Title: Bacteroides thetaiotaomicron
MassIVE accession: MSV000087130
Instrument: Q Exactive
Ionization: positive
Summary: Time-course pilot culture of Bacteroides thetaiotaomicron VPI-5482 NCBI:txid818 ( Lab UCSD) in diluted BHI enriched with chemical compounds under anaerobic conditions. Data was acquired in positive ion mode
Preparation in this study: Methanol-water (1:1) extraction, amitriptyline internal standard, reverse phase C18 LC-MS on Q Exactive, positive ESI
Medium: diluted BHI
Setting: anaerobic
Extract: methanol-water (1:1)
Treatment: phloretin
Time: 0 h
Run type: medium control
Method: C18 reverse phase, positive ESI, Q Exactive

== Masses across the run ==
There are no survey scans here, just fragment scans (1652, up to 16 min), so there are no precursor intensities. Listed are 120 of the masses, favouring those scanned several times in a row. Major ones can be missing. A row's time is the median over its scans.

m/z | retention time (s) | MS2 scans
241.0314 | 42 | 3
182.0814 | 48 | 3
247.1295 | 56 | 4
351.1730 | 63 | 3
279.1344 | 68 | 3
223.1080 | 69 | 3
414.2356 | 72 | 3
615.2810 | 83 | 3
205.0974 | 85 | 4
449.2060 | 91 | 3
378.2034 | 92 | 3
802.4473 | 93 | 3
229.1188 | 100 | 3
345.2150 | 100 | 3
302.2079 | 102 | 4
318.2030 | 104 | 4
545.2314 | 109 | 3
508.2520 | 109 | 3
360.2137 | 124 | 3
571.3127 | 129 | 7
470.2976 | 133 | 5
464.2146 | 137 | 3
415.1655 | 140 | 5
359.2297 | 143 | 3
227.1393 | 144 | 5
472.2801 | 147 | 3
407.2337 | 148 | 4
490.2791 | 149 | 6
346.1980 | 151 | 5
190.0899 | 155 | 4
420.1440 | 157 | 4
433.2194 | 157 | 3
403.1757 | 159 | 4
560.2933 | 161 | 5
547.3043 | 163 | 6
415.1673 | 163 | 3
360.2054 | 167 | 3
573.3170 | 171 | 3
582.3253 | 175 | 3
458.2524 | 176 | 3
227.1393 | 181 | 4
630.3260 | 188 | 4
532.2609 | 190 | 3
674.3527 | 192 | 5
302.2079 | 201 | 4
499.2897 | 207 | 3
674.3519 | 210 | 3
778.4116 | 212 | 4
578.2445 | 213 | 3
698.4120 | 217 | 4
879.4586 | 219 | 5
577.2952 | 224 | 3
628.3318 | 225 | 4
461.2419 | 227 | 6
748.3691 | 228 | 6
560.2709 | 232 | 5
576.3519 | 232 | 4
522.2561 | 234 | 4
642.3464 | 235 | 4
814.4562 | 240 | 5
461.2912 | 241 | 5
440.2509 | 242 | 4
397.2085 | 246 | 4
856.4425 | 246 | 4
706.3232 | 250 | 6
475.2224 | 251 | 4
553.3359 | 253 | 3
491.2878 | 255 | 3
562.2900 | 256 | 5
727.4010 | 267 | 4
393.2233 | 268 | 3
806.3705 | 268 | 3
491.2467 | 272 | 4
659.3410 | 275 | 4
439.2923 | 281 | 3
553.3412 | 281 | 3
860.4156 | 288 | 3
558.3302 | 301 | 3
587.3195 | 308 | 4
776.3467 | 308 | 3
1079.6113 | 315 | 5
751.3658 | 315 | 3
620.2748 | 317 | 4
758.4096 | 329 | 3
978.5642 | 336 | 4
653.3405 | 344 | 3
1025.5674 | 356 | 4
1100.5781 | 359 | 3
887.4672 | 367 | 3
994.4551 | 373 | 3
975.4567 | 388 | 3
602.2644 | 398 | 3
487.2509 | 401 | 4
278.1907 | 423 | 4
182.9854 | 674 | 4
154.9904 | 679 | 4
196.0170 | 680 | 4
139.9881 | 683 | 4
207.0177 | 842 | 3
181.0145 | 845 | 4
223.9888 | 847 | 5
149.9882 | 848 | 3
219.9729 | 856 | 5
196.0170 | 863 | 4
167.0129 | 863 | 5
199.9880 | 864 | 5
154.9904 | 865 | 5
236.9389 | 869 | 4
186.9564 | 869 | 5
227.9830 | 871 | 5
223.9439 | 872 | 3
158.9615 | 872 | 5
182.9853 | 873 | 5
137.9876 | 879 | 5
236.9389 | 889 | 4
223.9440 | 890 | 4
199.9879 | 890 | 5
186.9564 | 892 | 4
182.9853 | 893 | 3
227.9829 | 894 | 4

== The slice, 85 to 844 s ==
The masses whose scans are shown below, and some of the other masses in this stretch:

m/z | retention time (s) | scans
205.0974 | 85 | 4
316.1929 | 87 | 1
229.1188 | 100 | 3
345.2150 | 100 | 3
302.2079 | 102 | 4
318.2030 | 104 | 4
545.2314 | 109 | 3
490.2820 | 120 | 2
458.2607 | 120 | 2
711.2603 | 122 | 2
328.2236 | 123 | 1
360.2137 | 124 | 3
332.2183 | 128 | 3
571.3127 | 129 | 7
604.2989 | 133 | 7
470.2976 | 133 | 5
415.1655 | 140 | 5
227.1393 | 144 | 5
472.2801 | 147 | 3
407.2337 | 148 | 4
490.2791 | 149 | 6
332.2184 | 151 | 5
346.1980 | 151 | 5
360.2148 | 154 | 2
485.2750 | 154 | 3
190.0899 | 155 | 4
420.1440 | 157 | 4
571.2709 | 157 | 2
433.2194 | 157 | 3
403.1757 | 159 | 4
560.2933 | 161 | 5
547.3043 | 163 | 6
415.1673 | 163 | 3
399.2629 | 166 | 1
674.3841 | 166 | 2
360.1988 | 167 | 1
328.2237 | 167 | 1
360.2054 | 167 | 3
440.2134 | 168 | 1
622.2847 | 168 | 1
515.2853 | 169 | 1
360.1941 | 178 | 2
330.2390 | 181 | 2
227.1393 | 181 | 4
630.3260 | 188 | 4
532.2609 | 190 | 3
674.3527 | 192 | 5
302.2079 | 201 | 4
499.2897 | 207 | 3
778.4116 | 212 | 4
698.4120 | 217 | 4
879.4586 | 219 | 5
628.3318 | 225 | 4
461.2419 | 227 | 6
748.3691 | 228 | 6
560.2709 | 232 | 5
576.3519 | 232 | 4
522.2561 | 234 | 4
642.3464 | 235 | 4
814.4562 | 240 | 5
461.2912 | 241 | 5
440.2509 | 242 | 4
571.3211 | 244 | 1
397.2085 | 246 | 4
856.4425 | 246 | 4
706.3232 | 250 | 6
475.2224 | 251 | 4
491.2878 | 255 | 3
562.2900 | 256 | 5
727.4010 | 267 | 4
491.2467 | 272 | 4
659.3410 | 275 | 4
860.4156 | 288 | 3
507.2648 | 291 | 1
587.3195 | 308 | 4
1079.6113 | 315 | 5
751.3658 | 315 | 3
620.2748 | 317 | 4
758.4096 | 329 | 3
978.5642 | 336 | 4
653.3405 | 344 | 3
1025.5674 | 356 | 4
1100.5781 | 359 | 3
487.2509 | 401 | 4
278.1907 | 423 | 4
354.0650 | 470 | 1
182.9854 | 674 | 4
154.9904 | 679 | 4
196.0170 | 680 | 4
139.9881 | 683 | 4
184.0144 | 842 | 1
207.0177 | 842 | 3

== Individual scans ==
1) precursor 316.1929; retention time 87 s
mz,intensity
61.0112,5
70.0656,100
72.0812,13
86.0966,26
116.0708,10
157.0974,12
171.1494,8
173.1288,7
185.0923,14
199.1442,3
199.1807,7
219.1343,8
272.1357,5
Low-mass fragments fit 116.0708 C5H10NO2+, 86.0966 C5H12N+, 72.0812 C4H10N+, 70.0656 C4H8N+. No confident formula. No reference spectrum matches.

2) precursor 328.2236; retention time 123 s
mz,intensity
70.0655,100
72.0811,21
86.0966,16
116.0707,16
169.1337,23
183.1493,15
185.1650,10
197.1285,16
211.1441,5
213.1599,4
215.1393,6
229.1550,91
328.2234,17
Fragment formulas: 229.1550 C11H21N2O3+, 169.1337 C9H17N2O+, 70.0655 C4H8N+. [M+H]+ of C16H29N3O4; a weak lead is Diprotin B, CC(C)CC(NC(=O)C1CCCN1C(=O)C(N)C(C)C)C(=O)O or something close to it. Confidence 0.52. Likely class: Carboxylic acids and derivatives.
Ranked candidates for C16H29N3O4 [M+H]+:
Diprotin B, CC(C)CC(NC(=O)C1CCCN1C(=O)C(N)C(C)C)C(=O)O 0.30
CCC(C)C(NC(=O)C1CCCN1C(=O)C(N)C(C)C)C(=O)O 0.11
something else 0.59

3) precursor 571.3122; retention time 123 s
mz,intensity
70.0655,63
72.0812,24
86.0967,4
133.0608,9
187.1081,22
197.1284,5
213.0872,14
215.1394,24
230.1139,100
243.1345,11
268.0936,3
Low-mass fragments fit 72.0812 C4H10N+, 70.0655 C4H8N+. No confident formula. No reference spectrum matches.

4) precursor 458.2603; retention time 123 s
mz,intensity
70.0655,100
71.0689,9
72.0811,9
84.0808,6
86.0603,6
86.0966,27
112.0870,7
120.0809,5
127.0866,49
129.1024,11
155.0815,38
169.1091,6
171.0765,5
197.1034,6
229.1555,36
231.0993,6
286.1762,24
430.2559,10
Low-mass fragments fit 155.0815 C7H11N2O2+, 129.1024 C6H13N2O+, 127.0866 C6H11N2O+, 86.0966 C5H12N+, 70.0655 C4H8N+. No confident formula. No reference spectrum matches.

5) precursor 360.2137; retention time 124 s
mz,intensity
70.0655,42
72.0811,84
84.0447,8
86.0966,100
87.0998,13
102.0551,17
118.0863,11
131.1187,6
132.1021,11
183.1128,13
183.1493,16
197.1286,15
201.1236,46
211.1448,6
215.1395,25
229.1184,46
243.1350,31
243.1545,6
Likely formula C16H29N3O6 ([M+H]+, ion C16H30N3O6+). Confidence 0.98.
Ranked candidates for C16H29N3O6 [M+H]+:
Val-Glu-Ile, CCC(C)C(NC(=O)C(CCC(=O)O)NC(=O)C(N)C(C)C)C(=O)O 0.07
Glu-Val-Ile, CCC(C)C(NC(=O)C(NC(=O)C(N)CCC(=O)O)C(C)C)C(=O)O 0.03
something else 0.90

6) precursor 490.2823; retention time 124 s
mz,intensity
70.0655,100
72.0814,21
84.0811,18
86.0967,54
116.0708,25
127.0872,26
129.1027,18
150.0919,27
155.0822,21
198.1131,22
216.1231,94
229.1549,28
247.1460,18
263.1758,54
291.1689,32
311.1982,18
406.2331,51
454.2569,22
Low-mass fragments fit 150.0919 C9H12NO+, 127.0872 C6H11N2O+, 116.0708 C5H10NO2+, 86.0967 C5H12N+, 70.0655 C4H8N+. No confident formula. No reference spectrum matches.

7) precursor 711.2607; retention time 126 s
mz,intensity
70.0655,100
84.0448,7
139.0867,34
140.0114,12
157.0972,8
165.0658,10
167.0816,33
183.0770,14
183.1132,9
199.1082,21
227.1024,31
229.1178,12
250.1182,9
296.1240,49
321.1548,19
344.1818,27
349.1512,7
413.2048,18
Low-mass fragments fit 167.0816 C8H11N2O2+, 157.0972 C7H13N2O2+, 139.0867 C7H11N2O+, 84.0448 C4H6NO+, 70.0655 C4H8N+. No confident formula. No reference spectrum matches.

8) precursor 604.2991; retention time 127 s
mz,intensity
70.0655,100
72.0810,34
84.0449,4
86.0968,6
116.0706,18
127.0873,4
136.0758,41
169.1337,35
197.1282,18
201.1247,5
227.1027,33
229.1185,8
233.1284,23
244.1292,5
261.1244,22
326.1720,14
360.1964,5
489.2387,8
[M+H]+ of C29H41N5O9; probably beta-casochemotide-1, CC(C)C(NC(=O)C1CCCN1C(=O)C(N)Cc1ccc(O)cc1)C(=O)NC(CCC(=O)O)C(=O)N1CCCC1C(=O)O or a near isomer. Confidence 0.76. Likely class: Polypeptides.

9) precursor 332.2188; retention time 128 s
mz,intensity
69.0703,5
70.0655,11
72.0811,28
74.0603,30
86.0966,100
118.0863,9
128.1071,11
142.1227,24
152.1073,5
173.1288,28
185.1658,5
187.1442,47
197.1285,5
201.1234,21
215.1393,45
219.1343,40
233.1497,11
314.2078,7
[M+H]+ of C15H29N3O5; a weak lead is Ile-Thr-Val, CCC(C)C(N)C(=O)NC(C(=O)NC(C(=O)O)C(C)C)C(C)O or something close to it. Confidence 0.52. Likely class: Polypeptides.
Ranked candidates for C15H29N3O5 [M+H]+:
Ile-Thr-Val, CCC(C)C(N)C(=O)NC(C(=O)NC(C(=O)O)C(C)C)C(C)O 0.41
Leu-Thr-Val, CC(C)CC(N)C(=O)NC(C(=O)NC(C(=O)O)C(C)C)C(C)O 0.07
something else 0.52

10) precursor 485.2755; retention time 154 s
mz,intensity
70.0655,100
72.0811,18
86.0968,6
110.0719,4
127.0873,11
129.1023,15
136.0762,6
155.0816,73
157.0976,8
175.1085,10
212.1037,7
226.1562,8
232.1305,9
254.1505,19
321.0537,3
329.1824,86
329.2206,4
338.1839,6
Low-mass fragments fit 155.0816 C7H11N2O2+, 129.1023 C6H13N2O+, 127.0873 C6H11N2O+, 72.0811 C4H10N+, 70.0655 C4H8N+. No confident formula. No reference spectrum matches.

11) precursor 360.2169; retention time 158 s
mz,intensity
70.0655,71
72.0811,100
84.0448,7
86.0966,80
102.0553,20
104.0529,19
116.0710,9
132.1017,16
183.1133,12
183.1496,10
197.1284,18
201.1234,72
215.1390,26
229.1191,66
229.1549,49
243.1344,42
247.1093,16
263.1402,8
Ion formula probably C21H30NO4+. The call may need more than this one scan.

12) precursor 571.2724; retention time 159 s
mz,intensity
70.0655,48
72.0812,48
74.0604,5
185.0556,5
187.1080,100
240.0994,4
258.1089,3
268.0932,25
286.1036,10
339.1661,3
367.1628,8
Ion formula probably C24H39N6O10+. Confidence 0.64.

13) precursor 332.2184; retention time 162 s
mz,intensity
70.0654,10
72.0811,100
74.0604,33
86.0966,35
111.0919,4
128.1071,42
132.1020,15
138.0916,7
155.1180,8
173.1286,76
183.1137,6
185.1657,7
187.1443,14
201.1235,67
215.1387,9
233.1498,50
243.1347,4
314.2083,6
Likely formula C15H29N3O5 ([M+H]+, ion C15H30N3O5+). Confidence 0.96.
Ranked candidates for C15H29N3O5 [M+H]+:
Thr-Val-Leu, CC(C)CC(NC(=O)C(NC(=O)C(N)C(C)O)C(C)C)C(=O)O 0.20
Thr-Val-Ile, CCC(C)C(NC(=O)C(NC(=O)C(N)C(C)O)C(C)C)C(=O)O 0.14
something else 0.66

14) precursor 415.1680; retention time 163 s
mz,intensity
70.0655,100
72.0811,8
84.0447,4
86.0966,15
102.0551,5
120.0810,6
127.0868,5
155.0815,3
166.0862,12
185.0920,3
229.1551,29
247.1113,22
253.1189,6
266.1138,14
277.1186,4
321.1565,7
Low-mass fragments fit 120.0810 C8H10N+, 102.0551 C4H8NO2+, 86.0966 C5H12N+, 72.0811 C4H10N+, 70.0655 C4H8N+. No confident formula. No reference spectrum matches.

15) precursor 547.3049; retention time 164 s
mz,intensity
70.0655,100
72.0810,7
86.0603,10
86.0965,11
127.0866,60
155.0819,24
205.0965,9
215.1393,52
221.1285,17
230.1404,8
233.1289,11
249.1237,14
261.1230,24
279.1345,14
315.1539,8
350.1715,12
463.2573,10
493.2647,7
Ion formula probably C26H47N2O8S+. The call may need more than this one scan. Confidence 0.67.

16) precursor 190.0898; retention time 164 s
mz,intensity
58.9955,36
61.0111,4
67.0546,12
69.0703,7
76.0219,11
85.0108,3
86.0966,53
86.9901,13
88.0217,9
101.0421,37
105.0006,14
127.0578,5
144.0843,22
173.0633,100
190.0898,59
Neutral losses: NH3 to 173.0633, CH2O2 to 144.0843. Peaks explained: 173.0633 C8H13O2S+, 86.0966 C5H12N+. [M+H]+ of C8H15NO2S; best candidate, uncertain: 2-(2-methylpropyl)-1,3-thiazolidine-4-carboxylic acid, CC(C)CC1NC(C(=O)O)CS1. Confidence 0.67. Likely class: Carboxylic acids and derivatives.
Ranked candidates for C8H15NO2S [M+H]+:
2-(2-methylpropyl)-1,3-thiazolidine-4-carboxylic acid, CC(C)CC1NC(C(=O)O)CS1 0.67
2-butan-2-yl-1,3-thiazolidine-4-carboxylic acid, CCC(C)C1NC(C(=O)O)CS1 0.05
something else 0.28

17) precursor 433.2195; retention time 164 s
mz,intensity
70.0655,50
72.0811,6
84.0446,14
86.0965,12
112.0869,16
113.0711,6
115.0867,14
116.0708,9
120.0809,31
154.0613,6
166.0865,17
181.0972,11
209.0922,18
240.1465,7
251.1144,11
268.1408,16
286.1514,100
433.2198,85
Fragment formulas: 286.1514 C11H20N5O4+, 268.1408 C11H18N5O3+, 209.0922 C10H13N2O3+, 166.0865 C9H12NO2+, 120.0809 C8H10N+, 70.0655 C4H8N+. Likely formula C20H28N6O5 ([M+H]+, ion C20H29N6O5+). Confidence 0.85.
Ranked candidates:
N=C(N)NCCCC(NC(=O)C1CCC(=O)N1)C(=O)NC(Cc1ccccc1)C(=O)O as [M+H]+ (in silico) 0.16
Glu-Arg-Phe, NC(N)=NCCCC(NC(=O)C(N)CCC(=O)O)C(=O)NC(Cc1ccccc1)C(=O)O as [M+H-H2O]+ 0.05
something else 0.79

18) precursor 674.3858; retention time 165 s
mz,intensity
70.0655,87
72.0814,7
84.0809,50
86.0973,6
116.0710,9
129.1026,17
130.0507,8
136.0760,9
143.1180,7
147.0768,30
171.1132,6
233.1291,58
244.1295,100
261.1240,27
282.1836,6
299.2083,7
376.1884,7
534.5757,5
Fragments: 261.1240 C14H17N2O3+, 244.1295 C10H18N3O4+, 233.1291 C13H17N2O2+, 147.0768 C5H11N2O3+, 84.0809 C5H10N+, 70.0655 C4H8N+. Likely formula C33H51N7O8 ([M+H]+, ion C33H52N7O8+). Confidence 0.70.
Ranked candidates for C33H51N7O8 [M+H]+:
CC(NC(=O)C(N)CCCCN)C(=O)NC(C(=O)N1CCCC1C(=O)NC(Cc1ccc(O)cc1)C(=O)N1CCCC1C(=O)O)C(C)C (in silico) 0.13
something else 0.87

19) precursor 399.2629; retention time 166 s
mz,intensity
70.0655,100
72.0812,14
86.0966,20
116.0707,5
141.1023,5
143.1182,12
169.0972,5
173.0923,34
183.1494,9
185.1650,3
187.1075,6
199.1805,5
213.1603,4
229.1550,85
Likely formula C19H34N4O5 ([M+H]+, ion C19H35N4O5+). Confidence 0.85.

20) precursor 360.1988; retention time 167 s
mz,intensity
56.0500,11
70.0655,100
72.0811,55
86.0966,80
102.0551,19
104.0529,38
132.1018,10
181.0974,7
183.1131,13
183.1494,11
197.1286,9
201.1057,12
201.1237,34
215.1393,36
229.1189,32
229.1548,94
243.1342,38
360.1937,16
Low-mass fragments fit 102.0551 C4H8NO2+, 86.0966 C5H12N+, 72.0811 C4H10N+, 70.0655 C4H8N+, 56.0500 C3H6N+. Ranked ion formulas (unconfirmed): C12H30N3O9+ 0.48. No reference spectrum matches.

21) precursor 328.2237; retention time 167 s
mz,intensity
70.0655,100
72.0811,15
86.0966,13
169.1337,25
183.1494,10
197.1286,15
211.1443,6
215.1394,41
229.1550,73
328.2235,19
[M+H]+ of C16H29N3O4; a weak lead is Diprotin B, CC(C)CC(NC(=O)C1CCCN1C(=O)C(N)C(C)C)C(=O)O or something close to it. Confidence 0.52. Likely class: Carboxylic acids and derivatives.
Ranked candidates for C16H29N3O4 [M+H]+:
Diprotin B, CC(C)CC(NC(=O)C1CCCN1C(=O)C(N)C(C)C)C(=O)O 0.30
CCC(C)C(NC(=O)C1CCCN1C(=O)C(N)C(C)C)C(=O)O 0.11
something else 0.59

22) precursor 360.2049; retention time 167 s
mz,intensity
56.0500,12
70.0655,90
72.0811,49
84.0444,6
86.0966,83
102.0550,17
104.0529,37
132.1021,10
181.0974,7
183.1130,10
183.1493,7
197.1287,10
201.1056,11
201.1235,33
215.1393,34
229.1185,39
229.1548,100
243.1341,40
Low-mass fragments fit 102.0550 C4H8NO2+, 86.0966 C5H12N+, 72.0811 C4H10N+, 70.0655 C4H8N+, 56.0500 C3H6N+. Ranked ion formulas (unconfirmed): C16H31N3O4P+ 0.32. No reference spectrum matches.

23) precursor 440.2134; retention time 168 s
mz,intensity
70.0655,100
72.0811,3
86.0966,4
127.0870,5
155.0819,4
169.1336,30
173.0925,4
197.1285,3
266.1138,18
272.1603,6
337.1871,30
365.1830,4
Likely formula C19H29N5O7 ([M+H]+, ion C19H30N5O7+). A better scan would help confirm this. Confidence 0.76.
Ranked candidates for C19H29N5O7 [M+H]+:
CC(C)C(NC(=O)C1CCCN1C(=O)CNC(=O)C1CCC(=O)N1)C(=O)NCC(=O)O (in silico) 0.16
something else 0.84

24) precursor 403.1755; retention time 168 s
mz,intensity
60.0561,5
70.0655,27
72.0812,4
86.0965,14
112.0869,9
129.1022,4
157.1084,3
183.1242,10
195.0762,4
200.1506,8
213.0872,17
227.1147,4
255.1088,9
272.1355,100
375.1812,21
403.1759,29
Neutral losses: CO to 375.1812. Fragment formulas: 375.1812 C14H27N6O4S+, 272.1355 C10H18N5O4+, 213.0872 C9H13N2O4+, 70.0655 C4H8N+. Ion formula probably C15H27N6O5S+. Confidence 0.64.
Ranked candidates for C15H28N6O6S [M+H-H2O]+:
Arg-Asp-Met, CSCCC(NC(=O)C(CC(=O)O)NC(=O)C(N)CCCN=C(N)N)C(=O)O 0.47
something else 0.53

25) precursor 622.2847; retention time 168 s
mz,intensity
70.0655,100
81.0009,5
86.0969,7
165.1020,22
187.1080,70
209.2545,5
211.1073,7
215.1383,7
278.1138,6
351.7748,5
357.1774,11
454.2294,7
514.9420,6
Likely formula C27H39N7O10 ([M+H]+, ion C27H40N7O10+). Confidence 0.88. Likely class: Polypeptides.
Ranked candidates for C27H39N7O10 [M+H]+:
CC(NC(=O)C1CCCN1C(=O)CNC(=O)C1CC(O)CN1C(=O)C1CCCN1C(=O)CNC(=O)C1CCC(=O)N1)C(=O)O (in silico) 0.18
something else 0.82

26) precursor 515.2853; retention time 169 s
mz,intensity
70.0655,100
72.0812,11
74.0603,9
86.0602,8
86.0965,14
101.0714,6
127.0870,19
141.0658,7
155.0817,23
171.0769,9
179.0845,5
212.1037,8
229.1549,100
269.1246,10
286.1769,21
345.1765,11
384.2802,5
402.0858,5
Assigned ions: 229.1549 C11H21N2O3+, 155.0817 C7H11N2O2+, 70.0655 C4H8N+. Ion formula probably C22H39N6O8+. Confidence 0.74.

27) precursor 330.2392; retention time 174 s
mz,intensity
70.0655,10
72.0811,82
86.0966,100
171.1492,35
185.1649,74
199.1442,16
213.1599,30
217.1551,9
[M+H]+ of C16H31N3O4; a weak lead is Val-Val-Ile, CCC(C)C(NC(=O)C(NC(=O)C(N)C(C)C)C(C)C)C(=O)O or something close to it. Confidence 0.53. Likely class: Polypeptides.
Ranked candidates for C16H31N3O4 [M+H]+:
Val-Val-Ile, CCC(C)C(NC(=O)C(NC(=O)C(N)C(C)C)C(C)C)C(=O)O 0.21
Val-Ile-Val, CCC(C)C(NC(=O)C(N)C(C)C)C(=O)NC(C(=O)O)C(C)C 0.13
something else 0.66

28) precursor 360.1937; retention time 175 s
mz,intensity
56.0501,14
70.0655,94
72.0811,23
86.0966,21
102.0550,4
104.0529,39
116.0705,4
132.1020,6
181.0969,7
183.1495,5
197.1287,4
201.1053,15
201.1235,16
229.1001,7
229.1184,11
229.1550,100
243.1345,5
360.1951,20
Likely formula C16H29N3O4S ([M+H]+, ion C16H30N3O4S+). Confidence 0.88.
Ranked candidates for C16H29N3O4S [M+H]+:
Met-Pro-Leu, CSCCC(N)C(=O)N1CCCC1C(=O)NC(CC(C)C)C(=O)O 0.20
Met-Pro-Ile, CCC(C)C(NC(=O)C1CCCN1C(=O)C(N)CCSC)C(=O)O 0.17
something else 0.63

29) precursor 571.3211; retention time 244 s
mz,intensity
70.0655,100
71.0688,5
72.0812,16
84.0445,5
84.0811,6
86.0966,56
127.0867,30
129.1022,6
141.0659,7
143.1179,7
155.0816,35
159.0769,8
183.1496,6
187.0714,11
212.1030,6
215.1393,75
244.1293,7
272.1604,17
Low-mass fragments fit 155.0816 C7H11N2O2+, 127.0867 C6H11N2O+, 86.0966 C5H12N+, 72.0812 C4H10N+, 70.0655 C4H8N+. Ranked ion formulas (unconfirmed): C32H47N2O5S+ 0.20. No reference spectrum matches.

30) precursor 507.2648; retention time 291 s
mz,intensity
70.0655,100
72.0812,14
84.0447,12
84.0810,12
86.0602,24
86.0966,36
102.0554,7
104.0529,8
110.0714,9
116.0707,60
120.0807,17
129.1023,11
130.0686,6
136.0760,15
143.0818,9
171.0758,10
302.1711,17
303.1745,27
Ion formula probably C24H36N5O7+. The selected precursor is its M+1 isotope peak. Confidence 0.58.

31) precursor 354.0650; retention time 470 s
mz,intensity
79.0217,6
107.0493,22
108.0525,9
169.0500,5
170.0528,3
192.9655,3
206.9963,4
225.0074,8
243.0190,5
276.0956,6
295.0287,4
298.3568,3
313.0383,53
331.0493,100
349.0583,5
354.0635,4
Low-mass fragments fit 169.0500 C8H9O4+, 107.0493 C7H7O+. No confident formula. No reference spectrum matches.

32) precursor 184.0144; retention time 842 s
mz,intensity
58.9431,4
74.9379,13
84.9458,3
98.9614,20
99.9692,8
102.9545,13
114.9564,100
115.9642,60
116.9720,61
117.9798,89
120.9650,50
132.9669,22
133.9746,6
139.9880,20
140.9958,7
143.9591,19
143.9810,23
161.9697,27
Reads as inorganic or metal-containing ion. Confidence 0.80.

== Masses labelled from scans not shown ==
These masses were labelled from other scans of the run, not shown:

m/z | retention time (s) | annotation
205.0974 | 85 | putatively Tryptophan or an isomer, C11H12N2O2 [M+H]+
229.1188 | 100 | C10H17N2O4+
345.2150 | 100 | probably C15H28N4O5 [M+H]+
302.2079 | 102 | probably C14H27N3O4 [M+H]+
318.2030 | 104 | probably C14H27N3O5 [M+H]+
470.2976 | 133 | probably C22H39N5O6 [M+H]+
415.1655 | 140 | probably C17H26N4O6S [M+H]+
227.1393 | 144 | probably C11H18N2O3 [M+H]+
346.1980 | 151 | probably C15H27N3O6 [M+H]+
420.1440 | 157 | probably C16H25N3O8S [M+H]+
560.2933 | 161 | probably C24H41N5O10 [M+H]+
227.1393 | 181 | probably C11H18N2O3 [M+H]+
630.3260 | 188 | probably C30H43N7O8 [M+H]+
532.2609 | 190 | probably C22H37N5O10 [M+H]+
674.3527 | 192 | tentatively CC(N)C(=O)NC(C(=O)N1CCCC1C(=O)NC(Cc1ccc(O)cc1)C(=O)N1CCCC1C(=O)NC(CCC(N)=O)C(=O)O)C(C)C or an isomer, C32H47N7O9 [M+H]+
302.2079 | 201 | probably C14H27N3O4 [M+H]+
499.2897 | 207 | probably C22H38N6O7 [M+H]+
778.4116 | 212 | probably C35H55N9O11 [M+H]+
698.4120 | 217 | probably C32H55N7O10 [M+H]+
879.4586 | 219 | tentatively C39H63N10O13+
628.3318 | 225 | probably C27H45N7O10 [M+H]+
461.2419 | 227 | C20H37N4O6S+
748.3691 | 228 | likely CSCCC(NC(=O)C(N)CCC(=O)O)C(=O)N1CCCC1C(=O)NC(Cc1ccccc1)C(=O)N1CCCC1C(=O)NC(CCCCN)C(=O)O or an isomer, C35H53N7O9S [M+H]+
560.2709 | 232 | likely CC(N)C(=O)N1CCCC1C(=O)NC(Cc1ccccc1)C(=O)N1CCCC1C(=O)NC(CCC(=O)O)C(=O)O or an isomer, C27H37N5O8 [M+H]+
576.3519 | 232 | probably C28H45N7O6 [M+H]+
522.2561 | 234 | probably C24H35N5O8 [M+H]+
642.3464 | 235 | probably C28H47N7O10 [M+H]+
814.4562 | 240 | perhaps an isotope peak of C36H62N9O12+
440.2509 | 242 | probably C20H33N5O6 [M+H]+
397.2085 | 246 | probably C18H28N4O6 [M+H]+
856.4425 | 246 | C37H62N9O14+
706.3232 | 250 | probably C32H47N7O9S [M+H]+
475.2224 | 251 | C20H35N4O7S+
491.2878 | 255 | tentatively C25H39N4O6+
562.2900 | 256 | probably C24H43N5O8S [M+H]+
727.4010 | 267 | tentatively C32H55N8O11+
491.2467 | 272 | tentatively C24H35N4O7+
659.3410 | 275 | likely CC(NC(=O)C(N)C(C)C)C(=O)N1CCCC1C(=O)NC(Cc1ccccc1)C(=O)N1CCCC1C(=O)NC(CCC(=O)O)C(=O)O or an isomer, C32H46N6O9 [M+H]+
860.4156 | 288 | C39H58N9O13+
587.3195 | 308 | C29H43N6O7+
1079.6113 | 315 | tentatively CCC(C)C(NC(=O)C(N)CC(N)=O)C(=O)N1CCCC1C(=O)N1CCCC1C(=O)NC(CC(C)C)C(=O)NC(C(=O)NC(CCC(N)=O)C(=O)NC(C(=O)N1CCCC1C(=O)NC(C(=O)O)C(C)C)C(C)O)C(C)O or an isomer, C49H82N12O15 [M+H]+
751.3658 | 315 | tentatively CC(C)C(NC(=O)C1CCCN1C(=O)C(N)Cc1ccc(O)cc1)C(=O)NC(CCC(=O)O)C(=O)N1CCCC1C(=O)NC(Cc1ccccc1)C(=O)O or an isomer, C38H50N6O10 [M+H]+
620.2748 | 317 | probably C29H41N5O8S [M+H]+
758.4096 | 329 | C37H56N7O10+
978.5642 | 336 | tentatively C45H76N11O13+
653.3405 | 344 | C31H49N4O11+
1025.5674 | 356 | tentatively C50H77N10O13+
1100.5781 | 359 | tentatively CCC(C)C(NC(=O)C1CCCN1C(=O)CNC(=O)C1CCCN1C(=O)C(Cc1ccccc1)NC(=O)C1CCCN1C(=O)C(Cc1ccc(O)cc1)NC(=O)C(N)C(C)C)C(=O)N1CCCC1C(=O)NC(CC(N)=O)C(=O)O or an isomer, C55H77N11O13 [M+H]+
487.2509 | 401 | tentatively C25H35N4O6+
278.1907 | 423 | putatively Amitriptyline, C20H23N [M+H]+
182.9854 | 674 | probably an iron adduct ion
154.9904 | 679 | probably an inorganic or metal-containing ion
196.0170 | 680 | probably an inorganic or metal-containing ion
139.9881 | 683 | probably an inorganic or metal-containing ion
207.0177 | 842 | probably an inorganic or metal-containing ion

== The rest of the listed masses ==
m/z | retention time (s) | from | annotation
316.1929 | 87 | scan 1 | unknown
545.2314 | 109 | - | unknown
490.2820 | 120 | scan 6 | unknown
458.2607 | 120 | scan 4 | unknown
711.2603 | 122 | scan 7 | unknown
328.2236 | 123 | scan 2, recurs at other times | tentatively Diprotin B or an isomer, C16H29N3O4 [M+H]+ (perhaps background, or a peak's tail)
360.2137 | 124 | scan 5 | probably C16H29N3O6 [M+H]+
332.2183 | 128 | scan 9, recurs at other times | tentatively Ile-Thr-Val or an isomer, C15H29N3O5 [M+H]+ (perhaps background, or a peak's tail)
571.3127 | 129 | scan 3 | unknown
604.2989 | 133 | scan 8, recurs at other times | likely beta-casochemotide-1 or an isomer, C29H41N5O9 [M+H]+ (perhaps background, or a peak's tail)
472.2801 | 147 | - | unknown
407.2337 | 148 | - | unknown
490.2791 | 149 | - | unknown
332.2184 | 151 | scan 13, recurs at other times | probably C15H29N3O5 [M+H]+ (perhaps background, or a peak's tail)
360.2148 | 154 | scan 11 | tentatively C21H30NO4+
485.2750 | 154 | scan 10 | unknown
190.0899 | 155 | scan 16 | tentatively 2-(2-methylpropyl)-1,3-thiazolidine-4-carboxylic acid, C8H15NO2S [M+H]+
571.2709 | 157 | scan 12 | tentatively C24H39N6O10+
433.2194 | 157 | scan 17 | probably C20H28N6O5 [M+H]+
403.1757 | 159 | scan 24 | tentatively C15H27N6O5S+
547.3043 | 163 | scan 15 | tentatively C26H47N2O8S+
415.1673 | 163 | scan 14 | unknown
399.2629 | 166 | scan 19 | probably C19H34N4O5 [M+H]+
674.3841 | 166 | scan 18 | probably C33H51N7O8 [M+H]+
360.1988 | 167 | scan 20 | unknown
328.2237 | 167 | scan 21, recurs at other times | tentatively Diprotin B or an isomer, C16H29N3O4 [M+H]+ (perhaps background, or a peak's tail)
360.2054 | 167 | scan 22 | unknown
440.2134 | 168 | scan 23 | probably C19H29N5O7 [M+H]+
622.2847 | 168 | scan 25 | probably C27H39N7O10 [M+H]+
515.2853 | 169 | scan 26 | tentatively C22H39N6O8+
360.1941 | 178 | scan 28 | probably C16H29N3O4S [M+H]+
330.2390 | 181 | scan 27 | tentatively Val-Val-Ile or an isomer, C16H31N3O4 [M+H]+
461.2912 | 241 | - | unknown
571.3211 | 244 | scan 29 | unknown
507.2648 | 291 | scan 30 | perhaps an isotope peak of C24H36N5O7+
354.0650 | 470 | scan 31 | unknown
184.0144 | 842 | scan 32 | probably an inorganic or metal-containing ion